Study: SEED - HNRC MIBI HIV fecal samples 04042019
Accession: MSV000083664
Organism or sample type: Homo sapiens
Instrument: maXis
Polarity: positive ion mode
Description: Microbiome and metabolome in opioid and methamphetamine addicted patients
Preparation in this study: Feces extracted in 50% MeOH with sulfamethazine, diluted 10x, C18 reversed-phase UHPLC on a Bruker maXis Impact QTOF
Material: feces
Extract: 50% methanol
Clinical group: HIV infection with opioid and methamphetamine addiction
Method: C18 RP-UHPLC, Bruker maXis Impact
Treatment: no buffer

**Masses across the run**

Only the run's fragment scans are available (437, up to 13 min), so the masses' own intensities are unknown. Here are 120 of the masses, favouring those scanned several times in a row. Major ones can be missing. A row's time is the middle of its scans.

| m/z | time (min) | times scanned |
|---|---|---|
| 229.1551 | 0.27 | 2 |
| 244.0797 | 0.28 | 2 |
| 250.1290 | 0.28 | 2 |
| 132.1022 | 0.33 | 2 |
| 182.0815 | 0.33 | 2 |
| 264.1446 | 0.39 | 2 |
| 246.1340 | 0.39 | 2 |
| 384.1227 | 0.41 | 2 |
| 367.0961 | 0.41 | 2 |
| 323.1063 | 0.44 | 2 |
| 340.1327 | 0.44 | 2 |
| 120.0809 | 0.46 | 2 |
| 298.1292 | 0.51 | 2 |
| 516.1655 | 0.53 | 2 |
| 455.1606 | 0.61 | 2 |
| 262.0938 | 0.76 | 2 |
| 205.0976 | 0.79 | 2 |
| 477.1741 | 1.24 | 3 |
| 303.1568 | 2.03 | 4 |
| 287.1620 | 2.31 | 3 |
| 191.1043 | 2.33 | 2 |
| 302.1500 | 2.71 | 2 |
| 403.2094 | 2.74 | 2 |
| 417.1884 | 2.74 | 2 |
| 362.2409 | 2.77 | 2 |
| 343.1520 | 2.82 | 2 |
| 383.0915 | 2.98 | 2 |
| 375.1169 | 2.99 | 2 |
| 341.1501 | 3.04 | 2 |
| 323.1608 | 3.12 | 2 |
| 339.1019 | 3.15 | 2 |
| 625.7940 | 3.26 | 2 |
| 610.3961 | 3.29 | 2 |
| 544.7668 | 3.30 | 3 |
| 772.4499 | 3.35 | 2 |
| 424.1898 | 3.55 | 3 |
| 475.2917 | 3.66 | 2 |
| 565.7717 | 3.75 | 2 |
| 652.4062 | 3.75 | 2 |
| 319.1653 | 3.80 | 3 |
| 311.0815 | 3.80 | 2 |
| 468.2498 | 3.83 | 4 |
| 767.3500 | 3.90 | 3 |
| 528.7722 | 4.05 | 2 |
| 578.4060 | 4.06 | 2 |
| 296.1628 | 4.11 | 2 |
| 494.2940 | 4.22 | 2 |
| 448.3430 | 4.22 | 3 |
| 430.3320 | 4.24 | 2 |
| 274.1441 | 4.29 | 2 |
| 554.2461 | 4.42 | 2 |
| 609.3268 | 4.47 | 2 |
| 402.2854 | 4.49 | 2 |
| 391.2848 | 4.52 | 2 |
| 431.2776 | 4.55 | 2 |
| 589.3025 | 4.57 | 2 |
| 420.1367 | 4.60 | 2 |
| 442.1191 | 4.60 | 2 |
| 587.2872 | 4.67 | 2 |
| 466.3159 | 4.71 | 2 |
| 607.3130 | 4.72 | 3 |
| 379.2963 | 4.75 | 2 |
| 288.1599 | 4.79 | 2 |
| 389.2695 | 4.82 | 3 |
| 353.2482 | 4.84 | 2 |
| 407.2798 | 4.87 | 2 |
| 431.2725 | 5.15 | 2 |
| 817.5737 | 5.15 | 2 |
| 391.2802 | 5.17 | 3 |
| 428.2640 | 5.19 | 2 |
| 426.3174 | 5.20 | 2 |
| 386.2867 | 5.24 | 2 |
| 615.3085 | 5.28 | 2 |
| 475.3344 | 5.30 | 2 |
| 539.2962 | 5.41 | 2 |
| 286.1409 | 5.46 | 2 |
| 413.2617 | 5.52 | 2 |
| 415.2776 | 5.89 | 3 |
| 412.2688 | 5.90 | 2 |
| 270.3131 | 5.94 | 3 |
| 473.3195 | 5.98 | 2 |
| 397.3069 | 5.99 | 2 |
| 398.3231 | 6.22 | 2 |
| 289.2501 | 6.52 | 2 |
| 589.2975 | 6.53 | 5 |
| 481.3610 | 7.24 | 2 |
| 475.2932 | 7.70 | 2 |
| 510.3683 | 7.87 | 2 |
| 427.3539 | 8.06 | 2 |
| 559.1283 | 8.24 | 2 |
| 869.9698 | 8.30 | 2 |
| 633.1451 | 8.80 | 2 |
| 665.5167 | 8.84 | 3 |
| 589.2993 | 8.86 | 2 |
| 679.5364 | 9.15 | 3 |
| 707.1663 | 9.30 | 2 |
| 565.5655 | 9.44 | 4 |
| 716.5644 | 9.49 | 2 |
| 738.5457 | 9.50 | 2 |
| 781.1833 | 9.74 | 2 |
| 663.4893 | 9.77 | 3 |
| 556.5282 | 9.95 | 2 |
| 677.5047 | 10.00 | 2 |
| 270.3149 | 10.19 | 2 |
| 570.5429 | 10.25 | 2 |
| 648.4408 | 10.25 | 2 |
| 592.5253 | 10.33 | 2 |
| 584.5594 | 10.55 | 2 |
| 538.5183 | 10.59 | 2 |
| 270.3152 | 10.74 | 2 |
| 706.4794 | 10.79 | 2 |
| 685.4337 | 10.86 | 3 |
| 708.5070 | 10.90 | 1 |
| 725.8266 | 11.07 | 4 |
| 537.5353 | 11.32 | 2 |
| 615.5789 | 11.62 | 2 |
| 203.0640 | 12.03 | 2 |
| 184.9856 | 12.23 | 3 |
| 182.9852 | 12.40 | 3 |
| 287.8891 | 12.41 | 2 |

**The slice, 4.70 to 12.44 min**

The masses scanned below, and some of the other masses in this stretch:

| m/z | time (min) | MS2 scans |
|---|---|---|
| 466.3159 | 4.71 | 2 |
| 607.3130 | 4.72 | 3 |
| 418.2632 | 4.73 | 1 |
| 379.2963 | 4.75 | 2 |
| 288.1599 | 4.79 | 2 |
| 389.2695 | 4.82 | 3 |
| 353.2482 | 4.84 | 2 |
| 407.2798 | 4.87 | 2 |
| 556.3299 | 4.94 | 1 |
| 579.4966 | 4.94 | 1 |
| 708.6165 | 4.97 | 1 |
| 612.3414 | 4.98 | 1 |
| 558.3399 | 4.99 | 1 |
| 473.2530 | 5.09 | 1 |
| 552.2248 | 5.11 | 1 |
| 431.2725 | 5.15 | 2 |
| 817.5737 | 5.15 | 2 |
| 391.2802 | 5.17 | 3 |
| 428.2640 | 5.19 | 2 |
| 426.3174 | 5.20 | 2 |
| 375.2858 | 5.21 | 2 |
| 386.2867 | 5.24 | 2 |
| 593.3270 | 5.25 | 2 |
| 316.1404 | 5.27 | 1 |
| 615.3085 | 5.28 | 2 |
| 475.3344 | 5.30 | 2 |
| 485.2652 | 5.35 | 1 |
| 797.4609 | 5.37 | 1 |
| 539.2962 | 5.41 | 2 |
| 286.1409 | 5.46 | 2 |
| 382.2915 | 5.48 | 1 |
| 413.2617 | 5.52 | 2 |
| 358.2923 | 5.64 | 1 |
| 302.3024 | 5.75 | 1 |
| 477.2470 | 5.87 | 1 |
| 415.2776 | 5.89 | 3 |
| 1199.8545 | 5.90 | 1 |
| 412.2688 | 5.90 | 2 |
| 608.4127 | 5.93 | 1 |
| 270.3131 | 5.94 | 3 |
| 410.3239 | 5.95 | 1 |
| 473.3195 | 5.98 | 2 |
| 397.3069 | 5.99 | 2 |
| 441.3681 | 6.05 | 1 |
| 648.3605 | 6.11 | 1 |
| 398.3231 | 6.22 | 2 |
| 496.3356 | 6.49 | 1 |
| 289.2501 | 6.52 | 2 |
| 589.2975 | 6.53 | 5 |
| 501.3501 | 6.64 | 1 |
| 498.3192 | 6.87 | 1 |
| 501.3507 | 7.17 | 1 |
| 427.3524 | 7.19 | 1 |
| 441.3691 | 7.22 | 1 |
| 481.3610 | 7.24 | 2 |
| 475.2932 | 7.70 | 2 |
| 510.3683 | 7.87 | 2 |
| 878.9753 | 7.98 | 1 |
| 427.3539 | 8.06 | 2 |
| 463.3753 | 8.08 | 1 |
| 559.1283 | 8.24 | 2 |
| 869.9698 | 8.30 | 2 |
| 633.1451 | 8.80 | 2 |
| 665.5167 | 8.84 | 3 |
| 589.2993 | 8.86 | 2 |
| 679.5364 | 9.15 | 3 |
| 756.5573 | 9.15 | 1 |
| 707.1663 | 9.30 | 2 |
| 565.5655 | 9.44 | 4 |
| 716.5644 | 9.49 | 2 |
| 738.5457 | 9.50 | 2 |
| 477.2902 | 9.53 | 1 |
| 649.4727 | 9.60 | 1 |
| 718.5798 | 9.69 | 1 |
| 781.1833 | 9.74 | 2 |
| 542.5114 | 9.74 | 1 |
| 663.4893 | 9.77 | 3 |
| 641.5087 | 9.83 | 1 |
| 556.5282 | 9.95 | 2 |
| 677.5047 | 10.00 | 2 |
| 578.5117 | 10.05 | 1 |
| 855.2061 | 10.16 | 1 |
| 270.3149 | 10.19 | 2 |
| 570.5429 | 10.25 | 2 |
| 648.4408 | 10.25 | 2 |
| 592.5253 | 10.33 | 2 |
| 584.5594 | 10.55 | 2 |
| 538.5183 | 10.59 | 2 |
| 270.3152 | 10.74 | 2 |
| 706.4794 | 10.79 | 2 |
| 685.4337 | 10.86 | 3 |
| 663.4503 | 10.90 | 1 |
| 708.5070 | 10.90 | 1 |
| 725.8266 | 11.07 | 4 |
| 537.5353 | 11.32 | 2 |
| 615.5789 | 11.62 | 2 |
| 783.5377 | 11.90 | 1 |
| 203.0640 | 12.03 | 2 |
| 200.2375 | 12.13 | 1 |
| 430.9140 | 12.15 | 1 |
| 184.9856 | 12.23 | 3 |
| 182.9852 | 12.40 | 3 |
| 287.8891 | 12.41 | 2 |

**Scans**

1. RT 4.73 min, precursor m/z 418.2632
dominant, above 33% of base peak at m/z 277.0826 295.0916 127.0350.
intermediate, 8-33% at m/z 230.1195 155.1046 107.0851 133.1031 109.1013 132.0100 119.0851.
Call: Fragments with one fitting formula: 109.1013 C8H13+.

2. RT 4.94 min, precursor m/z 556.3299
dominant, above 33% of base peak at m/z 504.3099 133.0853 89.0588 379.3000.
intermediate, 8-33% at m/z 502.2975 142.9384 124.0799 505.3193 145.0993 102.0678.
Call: Ion formula probably C29H50NO7S+.
Peak assignments: 502.2975 C29H44NO4S+ (3 H2O lost)

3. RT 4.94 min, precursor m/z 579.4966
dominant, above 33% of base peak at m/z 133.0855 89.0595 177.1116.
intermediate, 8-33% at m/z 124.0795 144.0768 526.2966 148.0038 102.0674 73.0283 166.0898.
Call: Fragments with one fitting formula: 89.0595 C4H9O2+, 73.0283 C3H5O2+.

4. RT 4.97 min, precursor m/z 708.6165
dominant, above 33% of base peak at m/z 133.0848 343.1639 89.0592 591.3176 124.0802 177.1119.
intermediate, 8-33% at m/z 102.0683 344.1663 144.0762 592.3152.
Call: Fragments with one fitting formula: 89.0592 C4H9O2+.

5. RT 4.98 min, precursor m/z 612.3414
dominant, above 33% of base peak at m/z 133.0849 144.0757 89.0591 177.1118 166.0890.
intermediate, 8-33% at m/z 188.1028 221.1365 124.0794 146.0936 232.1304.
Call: Fragments with one fitting formula: 144.0757 C5H10N3O2+, 89.0591 C4H9O2+.

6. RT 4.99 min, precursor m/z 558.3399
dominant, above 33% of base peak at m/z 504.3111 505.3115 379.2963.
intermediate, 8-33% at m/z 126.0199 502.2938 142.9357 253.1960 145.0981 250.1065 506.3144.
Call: Ion C29H52NO7S+, likely [M+H]+ of C29H51NO7S; structure open.
Chance of each structure for C29H51NO7S [M+H]+: CC(CCCC(C)C1CCC2C3C(O)CC4CC(O)CCC4(C)C3CC(O)C12C)C(=O)NCCS(=O)(=O)O 0.40; CC(CCCC(C)C1CCC2C3C(O)CC4CC(O)CC(O)C4(C)C3CCC12C)C(=O)NCCS(=O)(=O)O 0.05; not listed 0.55
Peak assignments: 126.0199 C5H4NO3+; 250.1065 C13H16NO4+; 253.1960 C19H25+; 379.2963 C27H39O+

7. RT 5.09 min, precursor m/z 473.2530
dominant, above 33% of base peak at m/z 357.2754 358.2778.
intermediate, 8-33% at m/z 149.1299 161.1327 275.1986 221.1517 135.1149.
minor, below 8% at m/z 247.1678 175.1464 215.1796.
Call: Ion formula probably C24H41O7S+. This scan alone may not settle the call. Some main peaks are unassigned, so the spectrum may be mixed.

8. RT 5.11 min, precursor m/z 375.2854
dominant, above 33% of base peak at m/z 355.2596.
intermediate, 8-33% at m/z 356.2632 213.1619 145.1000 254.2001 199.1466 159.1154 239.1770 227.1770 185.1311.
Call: Ranked ion formulas (unconfirmed): C19H39N2O5+ 0.17.

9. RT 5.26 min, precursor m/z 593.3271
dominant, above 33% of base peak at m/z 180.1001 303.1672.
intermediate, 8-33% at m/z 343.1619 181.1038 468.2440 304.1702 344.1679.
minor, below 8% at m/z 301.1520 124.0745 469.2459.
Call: Tentatively Urobilinogen, CCC1=C(C)C(Cc2[nH]c(Cc3[nH]c(CC4NC(=O)C(C)=C4CC)c(C)c3CCC(=O)O)c(CCC(=O)O)c2C)NC1=O (C33H44N4O6, [M+H]+). Likely class: Tetrapyrroles and derivatives.
Chance of each structure for C33H44N4O6 [M+H]+: Urobilinogen, CCC1=C(C)C(Cc2[nH]c(Cc3[nH]c(CC4NC(=O)C(C)=C4CC)c(C)c3CCC(=O)O)c(CCC(=O)O)c2C)NC1=O 0.65; CCC1=C(C)C(Cc2[nH]c(Cc3[nH]c(CC4NC(=O)C(CC)=C4C)c(C)c3CCC(=O)O)c(CCC(=O)O)c2C)NC1=O 0.06; not listed 0.29
Peak assignments: 303.1672 C12H23N4O5+; 343.1619 C14H23N4O6+

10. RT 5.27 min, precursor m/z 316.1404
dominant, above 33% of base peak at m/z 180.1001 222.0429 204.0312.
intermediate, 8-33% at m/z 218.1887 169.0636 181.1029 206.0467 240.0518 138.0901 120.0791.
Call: Not annotated.

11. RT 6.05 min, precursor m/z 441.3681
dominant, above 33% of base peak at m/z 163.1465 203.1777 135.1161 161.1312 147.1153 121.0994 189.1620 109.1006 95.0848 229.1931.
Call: No annotation.

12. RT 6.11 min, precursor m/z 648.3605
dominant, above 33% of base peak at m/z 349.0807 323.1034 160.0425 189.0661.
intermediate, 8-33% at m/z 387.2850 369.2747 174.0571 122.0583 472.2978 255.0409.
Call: Unknown.

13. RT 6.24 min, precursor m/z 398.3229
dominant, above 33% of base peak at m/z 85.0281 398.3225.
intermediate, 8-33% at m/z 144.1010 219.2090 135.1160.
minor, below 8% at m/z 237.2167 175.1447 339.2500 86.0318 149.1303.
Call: Fragments with one fitting formula: 85.0281 C4H5O2+.

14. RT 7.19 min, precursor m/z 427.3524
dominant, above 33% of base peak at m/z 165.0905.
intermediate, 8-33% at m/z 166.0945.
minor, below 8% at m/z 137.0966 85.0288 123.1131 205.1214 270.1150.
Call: Ranked ion formulas (unconfirmed): C24H47N2O4+ 0.55. The first would be C24H46N2O4 as [M+H]+. If C24H47N2O4+: assigned ions: 205.1214 C13H17O2+, 165.0905 C10H13O2+, 137.0966 C9H13O+, 85.0288 C4H5O2+.

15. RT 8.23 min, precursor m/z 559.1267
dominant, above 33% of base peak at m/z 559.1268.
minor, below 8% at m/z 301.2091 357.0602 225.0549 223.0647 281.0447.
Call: Reads as siloxane background ion. This scan alone may not settle the call.

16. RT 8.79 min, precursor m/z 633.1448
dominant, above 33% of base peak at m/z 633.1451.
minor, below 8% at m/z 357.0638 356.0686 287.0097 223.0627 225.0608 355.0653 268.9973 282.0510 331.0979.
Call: [M+Na]+ of C27H30O16; a weak lead is RUTIN, CC1OC(OCC2OC(Oc3c(-c4ccc(O)c(O)c4)oc4cc(O)cc(O)c4c3=O)C(O)C(O)C2O)C(O)C(O)C1O or something close to it.
Peak assignments: 225.0608 C7H13O8+; 633.1451 C27H30NaO16+ (precursor)

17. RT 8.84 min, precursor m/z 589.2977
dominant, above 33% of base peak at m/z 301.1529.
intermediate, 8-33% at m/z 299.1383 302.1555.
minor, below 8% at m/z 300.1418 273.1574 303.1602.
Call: Ion C33H41N4O6+, likely [M+H]+ of C33H40N4O6; structure open. Likely class: Tetrapyrroles and derivatives.
Chance of each structure for C33H40N4O6 [M+H]+: CCC1=C(C)C(=Cc2[nH]c(Cc3[nH]c(C=C4NC(=O)C(CC)=C4C)c(C)c3CCC(=O)O)c(CCC(=O)O)c2C)NC1=O 0.25; CCC1=C(C)C(=Cc2[nH]c(Cc3[nH]c(C=C4NC(=O)C(C)=C4CC)c(C)c3CCC(=O)O)c(CCC(=O)O)c2C)NC1=O 0.20; CCC1=C(C)C(=O)N=C1Cc1[nH]c(Cc2[nH]c(CC3=NC(=O)C(C)=C3CC)c(C)c2CCC(=O)O)c(CCC(=O)O)c1C 0.06; CCC1=C(C)C(=O)NC1=Cc1[nH]c(Cc2[nH]c(CC3=NC(=O)C(C)=C3CC)c(CCC(=O)O)c2C)c(C)c1CCC(=O)O 0.04; not listed 0.45
Peak assignments: 299.1383 C17H19N2O3+

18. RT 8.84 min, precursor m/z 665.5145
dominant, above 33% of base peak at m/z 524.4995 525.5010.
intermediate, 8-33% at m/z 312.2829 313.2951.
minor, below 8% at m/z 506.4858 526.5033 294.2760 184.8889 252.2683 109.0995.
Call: Tentatively the lipid PE-Cer 33:1;O3 (C35H71N2O7P, [M+H]+). What was isolated is the M+2 isotope of that ion.

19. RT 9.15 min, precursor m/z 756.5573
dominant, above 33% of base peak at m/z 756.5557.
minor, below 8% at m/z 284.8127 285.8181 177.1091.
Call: Ion formula probably C40H79NNaO10+. This scan alone may not settle the call.

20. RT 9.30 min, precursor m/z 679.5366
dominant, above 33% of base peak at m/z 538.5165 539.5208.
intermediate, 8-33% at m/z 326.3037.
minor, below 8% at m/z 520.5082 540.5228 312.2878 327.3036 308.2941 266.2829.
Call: Tentatively the lipid PE-Cer 34:0;O3 (C36H75N2O7P, [M+H]+).
Peak assignments: 312.2878 C19H38NO2+; 326.3037 C20H40NO2+; 520.5082 C34H66NO2+; 538.5165 C34H68NO3+ (C2H8NO4P lost)

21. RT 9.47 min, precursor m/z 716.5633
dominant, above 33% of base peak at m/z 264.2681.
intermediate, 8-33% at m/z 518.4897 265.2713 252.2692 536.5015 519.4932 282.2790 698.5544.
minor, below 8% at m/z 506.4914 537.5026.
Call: HexCer 34:1;O3, C40H77NO9, [M+H]+ (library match).
Peak assignments: 252.2692 C17H34N+; 264.2681 C18H34N+; 282.2790 C18H36NO+; 506.4914 C33H64NO2+; 518.4897 C34H64NO2+ (C6H14O7 lost); 536.5015 C34H66NO3+ (C6H12O6 lost)

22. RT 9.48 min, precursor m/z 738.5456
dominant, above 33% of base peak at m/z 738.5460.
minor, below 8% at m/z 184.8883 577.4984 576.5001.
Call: Appears at about the same time as scan 21, and the two masses fit one molecule, C40H77NO9, as [M+H]+ there and [M+Na]+ here. The ion is then C40H77NNaO9+.

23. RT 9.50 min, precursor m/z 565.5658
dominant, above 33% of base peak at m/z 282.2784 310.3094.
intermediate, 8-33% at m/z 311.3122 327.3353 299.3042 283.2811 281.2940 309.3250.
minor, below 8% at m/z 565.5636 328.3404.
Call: [M+H]+ of C36H72N2O2; probably N-[2-(hexadecanoylamino)ethyl]octadecanamide, CCCCCCCCCCCCCCCCCC(=O)NCCNC(=O)CCCCCCCCCCCCCCC or a near isomer.
Peak assignments: 281.2940 C18H37N2+; 282.2784 C18H36NO+; 299.3042 C18H39N2O+; 309.3250 C20H41N2+; 310.3094 C20H40NO+; 327.3353 C20H43N2O+; 565.5636 C36H73N2O2+ (precursor)

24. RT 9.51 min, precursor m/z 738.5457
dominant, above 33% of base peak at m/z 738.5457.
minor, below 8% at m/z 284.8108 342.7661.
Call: Elutes with scan 21, and the two masses fit one molecule, C40H77NO9, as [M+H]+ there and [M+Na]+ here. The ion is then C40H77NNaO9+.

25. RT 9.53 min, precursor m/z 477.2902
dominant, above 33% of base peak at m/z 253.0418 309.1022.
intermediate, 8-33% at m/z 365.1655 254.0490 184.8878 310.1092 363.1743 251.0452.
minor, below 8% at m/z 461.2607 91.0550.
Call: Fragments with one fitting formula: 91.0550 C7H7+. Ranked ion formulas (unconfirmed): C33H37N2O+ 0.24.

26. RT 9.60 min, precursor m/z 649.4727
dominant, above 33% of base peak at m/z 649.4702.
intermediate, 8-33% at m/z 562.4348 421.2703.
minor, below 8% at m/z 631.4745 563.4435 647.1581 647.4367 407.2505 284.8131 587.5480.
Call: Composition C35H66N2NaO7+; not identified further. This scan alone may not settle the call.

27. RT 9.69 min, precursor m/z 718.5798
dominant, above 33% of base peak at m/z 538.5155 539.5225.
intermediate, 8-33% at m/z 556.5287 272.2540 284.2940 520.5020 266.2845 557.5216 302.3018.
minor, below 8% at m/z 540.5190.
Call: Tentatively the lipid HexCer 34:0;O3 (C40H79NO9, [M+H]+).
Peak assignments: 266.2845 C18H36N+; 284.2940 C18H38NO+; 538.5155 C34H68NO3+ (C6H12O6 lost); 539.5225 C38H67O+; 556.5287 C34H70NO4+ (C6H10O5 lost)

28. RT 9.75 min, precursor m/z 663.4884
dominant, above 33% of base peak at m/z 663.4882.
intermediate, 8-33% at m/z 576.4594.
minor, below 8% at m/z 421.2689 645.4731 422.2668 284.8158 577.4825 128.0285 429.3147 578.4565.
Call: [M+Na]+ of C36H68N2O7; a weak lead is Topostin D (D640), CCCCCCCCCCCCCC(CC(=O)NCC(=O)NC(CO)C(=O)O)OC(=O)CCCCCCCCCCCC(C)C or something close to it. This scan alone may not settle the call.
Peak assignments: 421.2689 C21H38N2NaO5+; 663.4882 C36H68N2NaO7+ (precursor)

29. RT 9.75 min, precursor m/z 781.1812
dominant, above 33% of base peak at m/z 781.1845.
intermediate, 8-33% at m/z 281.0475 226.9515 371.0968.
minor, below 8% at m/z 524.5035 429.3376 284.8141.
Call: Reads as siloxane background ion. This scan alone may not settle the call.

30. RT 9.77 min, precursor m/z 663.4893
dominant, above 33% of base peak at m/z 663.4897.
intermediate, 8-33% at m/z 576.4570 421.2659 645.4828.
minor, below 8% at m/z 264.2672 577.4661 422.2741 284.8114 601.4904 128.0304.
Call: [M+Na]+ of C36H68N2O7; a weak lead is Topostin D (D640), CCCCCCCCCCCCCC(CC(=O)NCC(=O)NC(CO)C(=O)O)OC(=O)CCCCCCCCCCCC(C)C or something close to it.
Peak assignments: 128.0304 C3H7NNaO3+; 421.2659 C21H38N2NaO5+; 576.4570 C33H63NNaO5+ (C3H5NO2 lost); 601.4904 C35H66N2NaO4+ (CH2O3 lost); 645.4828 C36H66N2NaO6+ (H2O lost); 663.4897 C36H68N2NaO7+ (precursor)

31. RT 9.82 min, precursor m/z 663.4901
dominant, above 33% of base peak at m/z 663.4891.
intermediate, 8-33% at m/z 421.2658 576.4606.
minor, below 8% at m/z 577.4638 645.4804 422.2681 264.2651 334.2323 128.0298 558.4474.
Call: [M+Na]+ of C36H68N2O7; a weak lead is Topostin D (D640), CCCCCCCCCCCCCC(CC(=O)NCC(=O)NC(CO)C(=O)O)OC(=O)CCCCCCCCCCCC(C)C or something close to it.
Peak assignments: 264.2651 C16H35NNa+; 421.2658 C21H38N2NaO5+; 645.4804 C36H66N2NaO6+ (H2O lost); 663.4891 C36H68N2NaO7+ (precursor)

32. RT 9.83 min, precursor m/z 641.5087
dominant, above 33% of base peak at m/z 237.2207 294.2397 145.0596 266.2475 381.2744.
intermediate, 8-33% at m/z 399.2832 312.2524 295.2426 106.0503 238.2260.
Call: Comes out with scan 28, and the two masses fit one molecule, C36H68N2O7, as [M+Na]+ there and [M+H]+ here. So this ion is probably C36H69N2O7+.
Chance of each structure for C36H68N2O7 [M+H]+: CC(C)CCCCCCCCCCCC(=O)OC(CCCCCCCCCCC(C)C)CC(=O)NCC(=O)NC(CO)C(=O)O 0.09; Topostin D (D640), CCCCCCCCCCCCCC(CC(=O)NCC(=O)NC(CO)C(=O)O)OC(=O)CCCCCCCCCCCC(C)C 0.09; NAGlySer 15:0/16:0, CCCCCCCCCCCCCCC(=O)OC(CCCCCCCC)CCCCCCC(=O)NCC(=O)NC(CO)C(=O)O 0.05; not listed 0.77
Peak assignments: 106.0503 C3H8NO3+; 145.0596 C5H9N2O3+; 237.2207 C16H29O+; 266.2475 C17H32NO+; 312.2524 C18H34NO3+; 381.2744 C21H37N2O4+; 399.2832 C21H39N2O5+

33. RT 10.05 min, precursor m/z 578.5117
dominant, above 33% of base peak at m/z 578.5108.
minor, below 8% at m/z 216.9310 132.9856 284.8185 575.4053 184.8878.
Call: Composition C34H69NNaO4+; not identified further. This ion alone may not settle the call.

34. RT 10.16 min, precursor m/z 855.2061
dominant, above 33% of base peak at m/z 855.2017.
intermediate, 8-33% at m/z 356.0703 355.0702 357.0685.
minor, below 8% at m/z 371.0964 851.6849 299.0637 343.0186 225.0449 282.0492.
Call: Reads as siloxane background ion.

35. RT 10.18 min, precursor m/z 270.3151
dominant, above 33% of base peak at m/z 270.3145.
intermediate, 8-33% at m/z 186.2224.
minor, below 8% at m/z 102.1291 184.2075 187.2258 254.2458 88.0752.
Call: Composition C18H40N+; not identified further. This scan alone may not settle the call.
Peak assignments: 184.2075 C12H26N+ (C6H14 lost); 186.2224 C12H28N+ (C6H12 lost); 270.3145 C18H40N+ (precursor)

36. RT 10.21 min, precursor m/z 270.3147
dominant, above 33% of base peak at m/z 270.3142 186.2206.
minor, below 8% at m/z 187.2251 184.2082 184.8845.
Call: Composition C18H40N+; not identified further. This scan alone may not settle the call.
Peak assignments: 186.2206 C12H28N+ (C6H12 lost); 270.3142 C18H40N+ (precursor)

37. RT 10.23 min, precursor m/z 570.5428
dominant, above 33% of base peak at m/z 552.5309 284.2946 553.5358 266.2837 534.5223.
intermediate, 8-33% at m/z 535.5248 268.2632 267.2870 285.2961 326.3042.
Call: Tentatively the lipid Cer 35:0;O3 (C35H71NO4, [M+H]+).
Peak assignments: 266.2837 C18H36N+; 268.2632 C17H34NO+; 284.2946 C18H38NO+; 326.3042 C20H40NO2+; 534.5223 C35H68NO2+ (2 H2O lost); 552.5309 C35H70NO3+ (H2O lost)

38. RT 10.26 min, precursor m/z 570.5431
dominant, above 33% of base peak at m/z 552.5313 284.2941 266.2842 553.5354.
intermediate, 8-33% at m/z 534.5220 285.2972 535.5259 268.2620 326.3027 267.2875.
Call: Tentatively the lipid Cer 35:0;O3 (C35H71NO4, [M+H]+).
Peak assignments: 266.2842 C18H36N+; 268.2620 C17H34NO+; 284.2941 C18H38NO+; 326.3027 C20H40NO2+; 534.5220 C35H68NO2+ (2 H2O lost); 552.5313 C35H70NO3+ (H2O lost)

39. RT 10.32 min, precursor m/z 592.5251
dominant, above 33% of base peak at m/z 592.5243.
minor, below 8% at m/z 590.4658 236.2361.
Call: Composition C35H71NNaO4+; not identified further. This ion alone may not settle the call.

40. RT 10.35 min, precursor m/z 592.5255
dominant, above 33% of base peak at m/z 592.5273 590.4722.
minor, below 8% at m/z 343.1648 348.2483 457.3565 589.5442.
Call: Composition C35H71NNaO4+; not identified further. This ion alone may not settle the call.

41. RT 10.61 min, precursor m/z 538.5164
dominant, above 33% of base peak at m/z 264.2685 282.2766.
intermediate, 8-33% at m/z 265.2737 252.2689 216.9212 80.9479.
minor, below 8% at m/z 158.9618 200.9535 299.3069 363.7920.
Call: Probably Cer 34:1;O2, C34H67NO3, as [M+H]+. This scan alone may not settle the call.
Peak assignments: 252.2689 C17H34N+; 264.2685 C18H34N+

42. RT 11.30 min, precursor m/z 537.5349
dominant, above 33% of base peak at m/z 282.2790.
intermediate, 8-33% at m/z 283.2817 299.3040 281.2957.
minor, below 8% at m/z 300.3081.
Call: [M+H]+ of C34H68N2O2; a weak lead is N-[2-(hexadecanoylamino)ethyl]hexadecanamide, CCCCCCCCCCCCCCCC(=O)NCCNC(=O)CCCCCCCCCCCCCCC or something close to it.
Peak assignments: 281.2957 C18H37N2+; 282.2790 C18H36NO+; 299.3040 C18H39N2O+

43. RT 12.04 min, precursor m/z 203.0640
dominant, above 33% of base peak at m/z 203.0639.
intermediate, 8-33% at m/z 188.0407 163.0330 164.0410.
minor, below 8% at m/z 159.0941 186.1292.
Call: Ion formula probably C11H11N2S+.
Chance of each structure: 1,6-dimethyl-[1,3]thiazolo[3,2-a]benzimidazole, Cc1ccc2c(c1)nc1scc(C)n12 as [M+H]+ 0.17; Cc1ccc2nc3scc(C)n3c2c1 as [M+H]+ (in silico) 0.07; 1,4-dimethyl-[1,3]thiazolo[3,2-a]benzimidazol-4-ium, Cc1csc2n1c1ccccc1[n+]2C as [M]+ 0.03; not listed 0.73
Peak assignments: 163.0330 C8H7N2S+ (C3H4 lost); 203.0639 C11H11N2S+ (precursor)

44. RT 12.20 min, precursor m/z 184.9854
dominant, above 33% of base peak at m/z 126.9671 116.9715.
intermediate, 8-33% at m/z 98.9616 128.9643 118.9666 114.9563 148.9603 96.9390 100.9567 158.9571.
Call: Reads as inorganic or metal-containing ion.

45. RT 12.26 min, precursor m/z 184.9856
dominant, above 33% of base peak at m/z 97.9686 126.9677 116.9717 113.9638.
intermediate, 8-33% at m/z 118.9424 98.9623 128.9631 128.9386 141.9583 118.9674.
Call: Reads as inorganic or metal-containing ion.

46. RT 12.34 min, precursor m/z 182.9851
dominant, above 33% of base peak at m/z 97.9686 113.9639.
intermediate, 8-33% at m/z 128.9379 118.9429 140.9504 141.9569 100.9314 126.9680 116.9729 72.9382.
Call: Reads as inorganic or metal-containing ion.

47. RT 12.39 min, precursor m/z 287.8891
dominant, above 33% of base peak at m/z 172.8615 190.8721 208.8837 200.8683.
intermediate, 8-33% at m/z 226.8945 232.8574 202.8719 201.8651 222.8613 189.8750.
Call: Reads as inorganic or metal-containing ion.

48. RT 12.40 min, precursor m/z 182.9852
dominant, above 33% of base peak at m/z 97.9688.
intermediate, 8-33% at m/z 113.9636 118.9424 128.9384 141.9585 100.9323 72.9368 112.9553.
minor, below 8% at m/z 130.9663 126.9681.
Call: Reads as inorganic or metal-containing ion.

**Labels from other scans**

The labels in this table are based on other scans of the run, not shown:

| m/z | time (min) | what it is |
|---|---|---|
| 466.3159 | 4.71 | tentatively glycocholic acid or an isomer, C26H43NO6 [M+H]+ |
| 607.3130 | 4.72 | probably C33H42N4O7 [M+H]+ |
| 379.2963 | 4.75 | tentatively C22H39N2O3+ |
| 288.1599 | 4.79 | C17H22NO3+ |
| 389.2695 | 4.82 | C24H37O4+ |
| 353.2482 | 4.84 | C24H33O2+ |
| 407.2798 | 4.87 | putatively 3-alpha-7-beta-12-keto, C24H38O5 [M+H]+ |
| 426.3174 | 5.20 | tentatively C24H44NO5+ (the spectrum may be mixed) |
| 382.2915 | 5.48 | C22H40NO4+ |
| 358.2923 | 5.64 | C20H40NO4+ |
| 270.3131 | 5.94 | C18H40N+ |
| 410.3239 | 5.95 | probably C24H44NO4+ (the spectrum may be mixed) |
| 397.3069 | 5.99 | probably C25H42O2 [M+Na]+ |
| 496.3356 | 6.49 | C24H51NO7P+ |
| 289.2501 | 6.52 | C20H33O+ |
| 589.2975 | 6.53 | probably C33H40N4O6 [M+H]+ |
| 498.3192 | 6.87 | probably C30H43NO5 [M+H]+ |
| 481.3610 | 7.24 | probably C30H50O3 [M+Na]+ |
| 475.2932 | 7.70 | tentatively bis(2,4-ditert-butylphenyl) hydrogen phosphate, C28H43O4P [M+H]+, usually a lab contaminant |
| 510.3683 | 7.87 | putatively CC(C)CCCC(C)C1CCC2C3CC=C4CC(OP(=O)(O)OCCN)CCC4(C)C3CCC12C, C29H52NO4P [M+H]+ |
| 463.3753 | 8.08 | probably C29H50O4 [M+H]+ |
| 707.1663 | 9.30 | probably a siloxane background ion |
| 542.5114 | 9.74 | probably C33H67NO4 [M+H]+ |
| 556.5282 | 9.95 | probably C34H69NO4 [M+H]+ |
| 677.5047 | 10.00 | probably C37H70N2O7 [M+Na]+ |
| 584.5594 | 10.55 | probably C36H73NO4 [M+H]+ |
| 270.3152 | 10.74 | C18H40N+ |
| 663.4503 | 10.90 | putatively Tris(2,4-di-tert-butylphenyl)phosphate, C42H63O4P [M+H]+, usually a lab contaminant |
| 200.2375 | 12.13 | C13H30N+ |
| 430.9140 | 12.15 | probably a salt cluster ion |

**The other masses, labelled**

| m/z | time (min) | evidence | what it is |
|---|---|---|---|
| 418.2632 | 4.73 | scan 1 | no label |
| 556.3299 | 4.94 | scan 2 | tentatively C29H50NO7S+ |
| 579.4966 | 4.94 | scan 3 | no label |
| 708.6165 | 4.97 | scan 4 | no label |
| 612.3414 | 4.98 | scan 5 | no label |
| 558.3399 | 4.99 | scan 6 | probably C29H51NO7S [M+H]+ |
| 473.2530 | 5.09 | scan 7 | tentatively C24H41O7S+ (the spectrum may be mixed) |
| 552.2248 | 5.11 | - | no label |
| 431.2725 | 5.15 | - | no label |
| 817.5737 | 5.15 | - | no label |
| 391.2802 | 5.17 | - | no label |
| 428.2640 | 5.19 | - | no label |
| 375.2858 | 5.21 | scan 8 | no label |
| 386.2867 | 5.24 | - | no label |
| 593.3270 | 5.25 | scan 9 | tentatively Urobilinogen, C33H44N4O6 [M+H]+ |
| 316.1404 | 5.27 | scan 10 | no label |
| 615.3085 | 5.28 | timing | probably [M+Na]+ of the molecule that gives 593.3270 (tentatively Urobilinogen) |
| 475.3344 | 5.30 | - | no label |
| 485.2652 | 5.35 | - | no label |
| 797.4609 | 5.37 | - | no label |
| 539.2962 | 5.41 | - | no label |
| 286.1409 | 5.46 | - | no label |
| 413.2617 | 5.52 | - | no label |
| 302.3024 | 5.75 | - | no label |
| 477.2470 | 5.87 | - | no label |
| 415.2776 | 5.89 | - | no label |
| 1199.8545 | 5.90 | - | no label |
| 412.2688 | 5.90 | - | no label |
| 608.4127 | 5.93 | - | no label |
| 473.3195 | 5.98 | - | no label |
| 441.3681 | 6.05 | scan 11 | no label |
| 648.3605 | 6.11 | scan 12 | no label |
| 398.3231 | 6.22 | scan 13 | no label |
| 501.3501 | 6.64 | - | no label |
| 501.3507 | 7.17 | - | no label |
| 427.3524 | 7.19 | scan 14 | no label |
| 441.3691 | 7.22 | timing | probably [M+H-H2O]+ of the molecule that gives 481.3610 (C30H50O3) |
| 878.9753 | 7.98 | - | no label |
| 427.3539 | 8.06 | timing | probably [M+H-2H2O]+ of the molecule that gives 463.3753 (C29H50O4) |
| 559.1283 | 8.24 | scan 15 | probably a siloxane background ion |
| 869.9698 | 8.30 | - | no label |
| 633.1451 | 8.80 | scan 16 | tentatively RUTIN or an isomer, C27H30O16 [M+Na]+ |
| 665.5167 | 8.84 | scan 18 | perhaps an isotope peak of C35H72N2O7P+ |
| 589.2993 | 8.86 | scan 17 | probably C33H40N4O6 [M+H]+ |
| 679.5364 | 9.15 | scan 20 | tentatively PE-Cer 34:0;O3, C36H75N2O7P [M+H]+ |
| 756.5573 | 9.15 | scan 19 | tentatively C40H79NNaO10+ |
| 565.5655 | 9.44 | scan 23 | likely N-[2-(hexadecanoylamino)ethyl]octadecanamide or an isomer, C36H72N2O2 [M+H]+, usually a lab contaminant |
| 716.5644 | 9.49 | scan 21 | putatively HexCer 34:1;O3, C40H77NO9 [M+H]+ |
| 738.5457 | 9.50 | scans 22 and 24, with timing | probably [M+Na]+ of the molecule that gives 716.5644 (putatively HexCer 34:1;O3) |
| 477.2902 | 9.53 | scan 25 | no label |
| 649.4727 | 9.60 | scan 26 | probably C35H66N2NaO7+ |
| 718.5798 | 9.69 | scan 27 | tentatively HexCer 34:0;O3, C40H79NO9 [M+H]+ |
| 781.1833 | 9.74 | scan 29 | probably a siloxane background ion |
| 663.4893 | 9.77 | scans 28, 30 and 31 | tentatively Topostin D (D640) or an isomer, C36H68N2O7 [M+Na]+ |
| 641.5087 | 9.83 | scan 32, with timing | probably [M+H]+ of the molecule that gives 663.4893 (tentatively Topostin D (D640) or an isomer) |
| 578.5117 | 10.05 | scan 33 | probably C34H69NNaO4+ |
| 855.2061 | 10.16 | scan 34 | probably a siloxane background ion |
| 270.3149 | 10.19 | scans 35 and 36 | probably C18H40N+ |
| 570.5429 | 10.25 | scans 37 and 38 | tentatively Cer 35:0;O3, C35H71NO4 [M+H]+ |
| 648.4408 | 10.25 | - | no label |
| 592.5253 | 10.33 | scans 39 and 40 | probably C35H71NNaO4+ |
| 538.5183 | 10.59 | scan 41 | likely Cer 34:1;O2, C34H67NO3 [M+H]+ |
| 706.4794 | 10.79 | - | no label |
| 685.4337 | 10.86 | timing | probably [M+Na]+ of the molecule that gives 663.4503 (putatively Tris(2,4-di-tert-butylphenyl)phosphate), usually a lab contaminant |
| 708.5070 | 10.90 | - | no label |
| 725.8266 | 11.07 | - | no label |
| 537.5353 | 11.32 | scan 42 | tentatively N-[2-(hexadecanoylamino)ethyl]hexadecanamide or an isomer, C34H68N2O2 [M+H]+, usually a lab contaminant |
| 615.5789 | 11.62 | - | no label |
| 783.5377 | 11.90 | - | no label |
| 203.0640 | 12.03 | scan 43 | tentatively C11H11N2S+ |
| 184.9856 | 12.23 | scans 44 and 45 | probably an inorganic or metal-containing ion |
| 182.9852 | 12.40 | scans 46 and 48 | probably an inorganic or metal-containing ion |
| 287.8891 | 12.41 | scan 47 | probably an inorganic or metal-containing ion |

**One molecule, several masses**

- At 5.25 min, 2 masses probably come from one molecule, tentatively Urobilinogen (C33H44N4O6): 593.3270 [M+H]+ and 615.3085 [M+Na]+.
- At 7.24 min, 2 masses probably come from one molecule, C30H50O3: 481.3610 [M+Na]+ and 441.3691 [M+H-H2O]+.
- At 8.08 min, 2 masses probably come from one molecule, C29H50O4: 463.3753 [M+H]+ and 427.3539 [M+H-2H2O]+.
- At 9.49 min, 2 masses probably come from one molecule, putatively HexCer 34:1;O3 (C40H77NO9): 716.5644 [M+H]+ and 738.5457 [M+Na]+.
- At 9.77 min, 2 masses probably come from one molecule, tentatively Topostin D (D640) or an isomer (C36H68N2O7): 663.4893 [M+Na]+ and 641.5087 [M+H]+.
- At 10.90 min, 2 masses probably come from one molecule, putatively Tris(2,4-di-tert-butylphenyl)phosphate (C42H63O4P), usually a lab contaminant: 663.4503 [M+H]+ and 685.4337 [M+Na]+.